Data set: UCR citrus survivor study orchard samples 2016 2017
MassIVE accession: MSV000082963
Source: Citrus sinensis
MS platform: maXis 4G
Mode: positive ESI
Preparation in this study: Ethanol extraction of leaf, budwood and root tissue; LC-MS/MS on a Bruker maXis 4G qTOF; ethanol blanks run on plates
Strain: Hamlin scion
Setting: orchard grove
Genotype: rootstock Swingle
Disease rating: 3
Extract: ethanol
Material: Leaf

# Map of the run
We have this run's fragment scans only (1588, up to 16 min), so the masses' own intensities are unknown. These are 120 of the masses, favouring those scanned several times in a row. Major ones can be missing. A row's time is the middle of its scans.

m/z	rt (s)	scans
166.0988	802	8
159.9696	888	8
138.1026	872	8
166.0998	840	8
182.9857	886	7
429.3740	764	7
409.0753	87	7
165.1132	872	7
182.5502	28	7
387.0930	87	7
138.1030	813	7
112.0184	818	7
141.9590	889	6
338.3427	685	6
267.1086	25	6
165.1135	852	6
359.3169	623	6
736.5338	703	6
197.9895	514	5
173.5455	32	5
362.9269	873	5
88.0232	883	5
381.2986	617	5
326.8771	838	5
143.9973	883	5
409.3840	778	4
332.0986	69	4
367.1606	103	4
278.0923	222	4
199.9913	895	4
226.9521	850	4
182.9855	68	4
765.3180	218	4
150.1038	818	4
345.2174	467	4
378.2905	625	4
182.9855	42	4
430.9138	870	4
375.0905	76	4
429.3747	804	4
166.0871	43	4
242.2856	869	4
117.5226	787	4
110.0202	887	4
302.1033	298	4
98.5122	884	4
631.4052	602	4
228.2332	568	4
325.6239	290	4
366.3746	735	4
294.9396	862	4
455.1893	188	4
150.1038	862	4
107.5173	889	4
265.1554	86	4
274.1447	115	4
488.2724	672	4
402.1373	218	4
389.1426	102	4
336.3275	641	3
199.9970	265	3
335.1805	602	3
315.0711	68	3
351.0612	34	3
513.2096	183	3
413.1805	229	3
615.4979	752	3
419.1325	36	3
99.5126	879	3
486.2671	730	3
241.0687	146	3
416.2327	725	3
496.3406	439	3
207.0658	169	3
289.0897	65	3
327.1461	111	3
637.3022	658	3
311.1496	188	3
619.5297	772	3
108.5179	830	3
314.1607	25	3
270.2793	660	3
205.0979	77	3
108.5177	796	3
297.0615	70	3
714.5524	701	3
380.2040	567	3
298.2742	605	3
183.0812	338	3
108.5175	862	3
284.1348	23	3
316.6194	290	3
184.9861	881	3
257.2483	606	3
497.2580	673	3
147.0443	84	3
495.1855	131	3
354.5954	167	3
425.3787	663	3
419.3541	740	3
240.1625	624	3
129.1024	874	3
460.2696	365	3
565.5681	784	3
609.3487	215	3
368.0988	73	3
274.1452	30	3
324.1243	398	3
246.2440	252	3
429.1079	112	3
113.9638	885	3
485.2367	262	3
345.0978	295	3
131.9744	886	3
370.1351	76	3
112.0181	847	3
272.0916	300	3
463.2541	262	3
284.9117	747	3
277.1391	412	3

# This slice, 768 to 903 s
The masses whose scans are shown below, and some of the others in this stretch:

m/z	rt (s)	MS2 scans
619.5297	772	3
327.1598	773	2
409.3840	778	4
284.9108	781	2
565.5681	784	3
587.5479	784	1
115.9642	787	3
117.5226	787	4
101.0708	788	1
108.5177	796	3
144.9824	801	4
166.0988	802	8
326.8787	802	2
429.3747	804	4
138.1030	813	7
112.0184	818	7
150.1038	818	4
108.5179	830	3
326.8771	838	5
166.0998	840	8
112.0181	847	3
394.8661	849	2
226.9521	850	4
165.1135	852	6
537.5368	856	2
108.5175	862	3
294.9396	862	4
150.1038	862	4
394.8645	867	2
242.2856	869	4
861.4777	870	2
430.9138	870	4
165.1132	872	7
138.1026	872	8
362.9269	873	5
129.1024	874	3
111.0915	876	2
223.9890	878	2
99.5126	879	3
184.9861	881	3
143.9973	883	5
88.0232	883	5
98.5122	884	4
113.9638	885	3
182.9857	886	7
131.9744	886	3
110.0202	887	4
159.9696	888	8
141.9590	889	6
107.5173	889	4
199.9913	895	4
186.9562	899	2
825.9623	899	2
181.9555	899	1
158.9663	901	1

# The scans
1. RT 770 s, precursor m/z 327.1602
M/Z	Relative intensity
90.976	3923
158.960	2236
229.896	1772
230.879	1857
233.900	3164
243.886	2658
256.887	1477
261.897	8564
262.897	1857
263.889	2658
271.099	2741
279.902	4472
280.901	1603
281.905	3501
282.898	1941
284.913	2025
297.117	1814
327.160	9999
Tentative composition C20H23O4+. This scan alone may not settle the call. Much of the strong signal is not assigned to this ion.

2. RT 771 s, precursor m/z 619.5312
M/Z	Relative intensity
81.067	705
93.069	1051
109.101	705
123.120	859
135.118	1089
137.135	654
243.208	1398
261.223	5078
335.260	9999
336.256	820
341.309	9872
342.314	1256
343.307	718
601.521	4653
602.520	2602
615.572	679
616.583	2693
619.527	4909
C39H71O5+; most likely C39H70O5 as [M+H]+. No structure assigned. This scan alone may not settle the call.
Peak formulas, by exact mass:
93.069 C7H9+
109.101 C8H13+
243.208 C18H27+
261.223 C18H29O+
335.260 C21H35O3+
601.521 C39H69O4+ (H2O lost)
619.527 C39H71O5+ (precursor)

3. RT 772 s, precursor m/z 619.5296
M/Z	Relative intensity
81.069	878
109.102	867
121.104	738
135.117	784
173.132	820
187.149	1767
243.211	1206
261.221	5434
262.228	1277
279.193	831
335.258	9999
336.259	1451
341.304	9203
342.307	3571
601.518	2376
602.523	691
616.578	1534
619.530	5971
Tentative composition C39H71O5+.
Peak formulas, by exact mass:
81.069 C6H9+
109.102 C8H13+
135.117 C10H15+
173.132 C13H17+
187.149 C14H19+
243.211 C18H27+
261.221 C18H29O+
279.193 C17H27O3+
335.258 C21H35O3+
341.304 C21H41O3+
601.518 C39H69O4+ (H2O lost)
619.530 C39H71O5+ (precursor)

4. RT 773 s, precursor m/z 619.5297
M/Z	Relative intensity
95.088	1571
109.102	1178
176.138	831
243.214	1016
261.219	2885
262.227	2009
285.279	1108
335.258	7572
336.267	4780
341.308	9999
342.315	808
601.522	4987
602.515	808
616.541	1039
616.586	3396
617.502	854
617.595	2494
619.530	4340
Tentative composition C39H71O5+.
Peak formulas, by exact mass:
109.102 C8H13+
261.219 C18H29O+
285.279 C18H37O2+
335.258 C21H35O3+
341.308 C21H41O3+
601.522 C39H69O4+ (H2O lost)
619.530 C39H71O5+ (precursor)

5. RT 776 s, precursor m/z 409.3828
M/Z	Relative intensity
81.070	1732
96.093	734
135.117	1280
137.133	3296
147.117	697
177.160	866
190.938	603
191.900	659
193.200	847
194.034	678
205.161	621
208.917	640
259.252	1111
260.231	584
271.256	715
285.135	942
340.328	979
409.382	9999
Tentative composition C30H49+.

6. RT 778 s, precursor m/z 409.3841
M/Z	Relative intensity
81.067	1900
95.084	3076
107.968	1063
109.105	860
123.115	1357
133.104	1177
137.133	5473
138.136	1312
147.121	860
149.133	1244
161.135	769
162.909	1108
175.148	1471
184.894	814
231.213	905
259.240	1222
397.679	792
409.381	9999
Tentative composition C30H49+.

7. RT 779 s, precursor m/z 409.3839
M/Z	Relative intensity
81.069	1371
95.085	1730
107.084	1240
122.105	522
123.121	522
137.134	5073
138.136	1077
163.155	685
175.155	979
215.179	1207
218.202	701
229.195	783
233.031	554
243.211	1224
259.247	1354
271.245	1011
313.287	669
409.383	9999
Tentative composition C30H49+.
Peak formulas, by exact mass:
81.069 C6H9+
95.085 C7H11+
137.134 C10H17+
215.179 C16H23+
229.195 C17H25+
243.211 C18H27+
313.287 C23H37+ (C7H12 lost)
409.383 C30H49+ (precursor)

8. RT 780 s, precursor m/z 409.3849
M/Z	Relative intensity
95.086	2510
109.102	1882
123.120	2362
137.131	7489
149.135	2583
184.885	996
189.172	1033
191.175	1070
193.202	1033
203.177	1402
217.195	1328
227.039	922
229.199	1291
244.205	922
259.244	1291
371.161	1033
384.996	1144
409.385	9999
Ion formula C30H49+; adduct and structure open. This scan alone may not settle the call. Much of the strong signal is not assigned to this ion.

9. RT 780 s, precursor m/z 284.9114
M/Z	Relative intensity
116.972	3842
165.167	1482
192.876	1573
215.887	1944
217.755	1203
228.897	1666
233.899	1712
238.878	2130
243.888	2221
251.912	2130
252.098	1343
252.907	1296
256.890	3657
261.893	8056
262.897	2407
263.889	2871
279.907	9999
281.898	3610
Reads as inorganic or metal-containing ion. This scan alone may not settle the call.

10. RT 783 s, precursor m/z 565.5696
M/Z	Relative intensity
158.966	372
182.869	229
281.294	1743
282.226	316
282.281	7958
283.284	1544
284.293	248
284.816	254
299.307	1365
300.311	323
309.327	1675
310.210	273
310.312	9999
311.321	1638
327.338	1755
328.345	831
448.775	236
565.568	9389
[M+H]+ of C36H72N2O2; probably N-[2-(hexadecanoylamino)ethyl]octadecanamide, CCCCCCCCCCCCCCCCCC(=O)NCCNC(=O)CCCCCCCCCCCCCCC or a near isomer.
Peak formulas, by exact mass:
281.294 C18H37N2+
282.281 C18H36NO+
299.307 C18H39N2O+
309.327 C20H41N2+
310.312 C20H40NO+
327.338 C20H43N2O+
565.568 C36H73N2O2+ (precursor)

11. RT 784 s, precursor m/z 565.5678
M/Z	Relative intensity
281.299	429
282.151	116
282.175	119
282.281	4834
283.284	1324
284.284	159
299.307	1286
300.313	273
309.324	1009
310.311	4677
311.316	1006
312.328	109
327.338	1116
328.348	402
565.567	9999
[M+H]+ of C36H72N2O2; probably N-[2-(hexadecanoylamino)ethyl]octadecanamide, CCCCCCCCCCCCCCCCCC(=O)NCCNC(=O)CCCCCCCCCCCCCCC or a near isomer. Likely class: Fatty Acyls.
Peak formulas, by exact mass:
282.281 C18H36NO+
299.307 C18H39N2O+
309.324 C20H41N2+
310.311 C20H40NO+
327.338 C20H43N2O+
565.567 C36H73N2O2+ (precursor)

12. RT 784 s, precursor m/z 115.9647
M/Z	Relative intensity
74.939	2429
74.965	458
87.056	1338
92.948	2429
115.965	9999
Reads as inorganic or metal-containing ion. This scan alone may not settle the call.

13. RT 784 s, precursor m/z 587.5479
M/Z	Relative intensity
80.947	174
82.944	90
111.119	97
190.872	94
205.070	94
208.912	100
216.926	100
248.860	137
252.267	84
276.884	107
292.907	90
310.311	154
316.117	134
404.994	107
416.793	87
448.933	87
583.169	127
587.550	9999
Elutes with scan 10, and the two masses fit one molecule, C36H72N2O2, as [M+H]+ there and [M+Na]+ here. So this ion is probably C36H72N2NaO2+.

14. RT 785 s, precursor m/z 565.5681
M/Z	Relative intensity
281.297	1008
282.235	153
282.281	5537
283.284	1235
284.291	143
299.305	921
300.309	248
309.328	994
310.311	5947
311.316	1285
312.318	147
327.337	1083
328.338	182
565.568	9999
[M+H]+ of C36H72N2O2; probably N-[2-(hexadecanoylamino)ethyl]octadecanamide, CCCCCCCCCCCCCCCCCC(=O)NCCNC(=O)CCCCCCCCCCCCCCC or a near isomer. Likely class: Fatty Acyls.
Peak formulas, by exact mass:
281.297 C18H37N2+
282.281 C18H36NO+
299.305 C18H39N2O+
309.328 C20H41N2+
310.311 C20H40NO+
327.337 C20H43N2O+
565.568 C36H73N2O2+ (precursor)

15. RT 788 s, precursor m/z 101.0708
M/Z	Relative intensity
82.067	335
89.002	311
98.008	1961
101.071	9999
Tentative composition C4H9N2O+.

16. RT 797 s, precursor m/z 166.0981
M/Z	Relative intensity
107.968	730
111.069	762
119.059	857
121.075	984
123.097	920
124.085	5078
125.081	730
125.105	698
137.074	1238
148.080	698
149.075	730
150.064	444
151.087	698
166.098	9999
Ion formula C8H12N3O+; adduct and structure open. This scan alone may not settle the call.

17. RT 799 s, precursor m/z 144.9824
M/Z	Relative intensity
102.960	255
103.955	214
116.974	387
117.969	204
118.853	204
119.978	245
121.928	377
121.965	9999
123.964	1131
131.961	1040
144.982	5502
Reads as inorganic or metal-containing ion.

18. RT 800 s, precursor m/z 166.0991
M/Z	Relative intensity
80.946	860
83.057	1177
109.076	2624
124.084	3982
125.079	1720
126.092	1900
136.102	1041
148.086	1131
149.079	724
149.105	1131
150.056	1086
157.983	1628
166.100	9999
By mass alone: 109.076 C6H9N2+.

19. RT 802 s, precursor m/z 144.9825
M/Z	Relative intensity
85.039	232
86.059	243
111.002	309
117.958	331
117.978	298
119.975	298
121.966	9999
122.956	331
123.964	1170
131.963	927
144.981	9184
Reads as inorganic or metal-containing ion.

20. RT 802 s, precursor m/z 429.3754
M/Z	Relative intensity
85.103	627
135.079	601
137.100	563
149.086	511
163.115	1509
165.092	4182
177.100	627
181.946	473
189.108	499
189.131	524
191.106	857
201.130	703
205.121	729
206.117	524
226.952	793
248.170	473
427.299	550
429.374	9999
Ion formula C29H49O2+; adduct and structure open. This scan alone may not settle the call.

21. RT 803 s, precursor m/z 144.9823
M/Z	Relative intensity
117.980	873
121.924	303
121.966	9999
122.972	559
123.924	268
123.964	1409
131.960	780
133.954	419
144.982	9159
Reads as inorganic or metal-containing ion.

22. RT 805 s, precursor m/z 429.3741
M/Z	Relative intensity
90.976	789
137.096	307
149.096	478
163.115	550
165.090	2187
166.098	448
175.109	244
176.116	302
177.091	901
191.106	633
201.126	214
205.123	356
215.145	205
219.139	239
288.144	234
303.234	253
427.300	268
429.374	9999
Tentative composition C29H49O2+.
Peak formulas, by exact mass:
137.096 C9H13O+
149.096 C10H13O+
165.090 C10H13O2+
177.091 C11H13O2+
191.106 C12H15O2+
201.126 C14H17O+
205.123 C13H17O2+
219.139 C14H19O2+
429.374 C29H49O2+ (precursor)

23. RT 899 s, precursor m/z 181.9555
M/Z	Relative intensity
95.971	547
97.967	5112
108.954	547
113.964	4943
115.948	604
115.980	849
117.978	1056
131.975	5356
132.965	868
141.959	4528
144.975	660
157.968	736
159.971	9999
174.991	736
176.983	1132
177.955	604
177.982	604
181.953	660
Reads as inorganic or metal-containing ion.

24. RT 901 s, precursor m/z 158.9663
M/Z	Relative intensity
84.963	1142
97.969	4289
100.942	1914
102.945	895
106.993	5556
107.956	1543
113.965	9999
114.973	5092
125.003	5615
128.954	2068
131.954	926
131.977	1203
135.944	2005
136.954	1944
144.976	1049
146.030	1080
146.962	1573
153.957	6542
Reads as salt cluster ion. This scan alone may not settle the call.

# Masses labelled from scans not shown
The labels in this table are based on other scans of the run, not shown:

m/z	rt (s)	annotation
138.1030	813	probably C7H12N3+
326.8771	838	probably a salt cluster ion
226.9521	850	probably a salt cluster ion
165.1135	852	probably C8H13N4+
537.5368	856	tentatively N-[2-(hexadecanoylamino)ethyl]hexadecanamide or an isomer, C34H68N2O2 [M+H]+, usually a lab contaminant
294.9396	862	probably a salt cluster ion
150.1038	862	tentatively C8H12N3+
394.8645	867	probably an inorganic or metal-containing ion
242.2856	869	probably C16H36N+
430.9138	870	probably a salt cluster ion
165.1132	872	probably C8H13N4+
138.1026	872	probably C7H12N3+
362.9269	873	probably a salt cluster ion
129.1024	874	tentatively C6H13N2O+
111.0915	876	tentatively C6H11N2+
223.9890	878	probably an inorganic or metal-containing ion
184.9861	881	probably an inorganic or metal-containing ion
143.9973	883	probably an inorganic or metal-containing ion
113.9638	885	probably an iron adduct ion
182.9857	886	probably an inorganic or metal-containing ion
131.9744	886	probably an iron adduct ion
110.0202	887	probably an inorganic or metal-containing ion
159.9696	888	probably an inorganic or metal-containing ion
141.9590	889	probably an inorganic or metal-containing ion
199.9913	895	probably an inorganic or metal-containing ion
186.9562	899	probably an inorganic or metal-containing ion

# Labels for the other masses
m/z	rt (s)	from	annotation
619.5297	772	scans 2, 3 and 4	probably C39H70O5 [M+H]+
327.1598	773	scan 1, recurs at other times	tentatively C20H23O4+ (the spectrum may be mixed) (perhaps background, or a peak's tail)
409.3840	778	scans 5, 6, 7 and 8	tentatively C30H49+
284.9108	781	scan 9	probably an inorganic or metal-containing ion
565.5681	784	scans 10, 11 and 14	likely N-[2-(hexadecanoylamino)ethyl]octadecanamide or an isomer, C36H72N2O2 [M+H]+, usually a lab contaminant
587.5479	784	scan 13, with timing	probably [M+Na]+ of the molecule that gives 565.5681 (likely N-[2-(hexadecanoylamino)ethyl]octadecanamide or an isomer), usually a lab contaminant
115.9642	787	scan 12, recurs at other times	probably an inorganic or metal-containing ion (perhaps background, or a peak's tail)
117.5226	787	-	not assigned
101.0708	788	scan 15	tentatively C4H9N2O+
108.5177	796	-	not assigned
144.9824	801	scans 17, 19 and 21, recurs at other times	probably an inorganic or metal-containing ion (perhaps background, or a peak's tail)
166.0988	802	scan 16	probably C8H12N3O+
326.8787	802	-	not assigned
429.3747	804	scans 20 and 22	probably C29H49O2+
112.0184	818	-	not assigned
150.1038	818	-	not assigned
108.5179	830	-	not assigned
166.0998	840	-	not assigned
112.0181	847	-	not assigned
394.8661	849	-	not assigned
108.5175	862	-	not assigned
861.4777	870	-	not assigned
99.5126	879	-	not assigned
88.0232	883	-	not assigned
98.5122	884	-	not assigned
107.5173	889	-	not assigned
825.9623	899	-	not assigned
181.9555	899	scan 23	probably an inorganic or metal-containing ion
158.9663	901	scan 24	probably a salt cluster ion

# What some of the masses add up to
- At 784 s, 2 masses probably come from one molecule, likely N-[2-(hexadecanoylamino)ethyl]octadecanamide or an isomer (C36H72N2O2), usually a lab contaminant: 565.5681 [M+H]+ and 587.5479 [M+Na]+.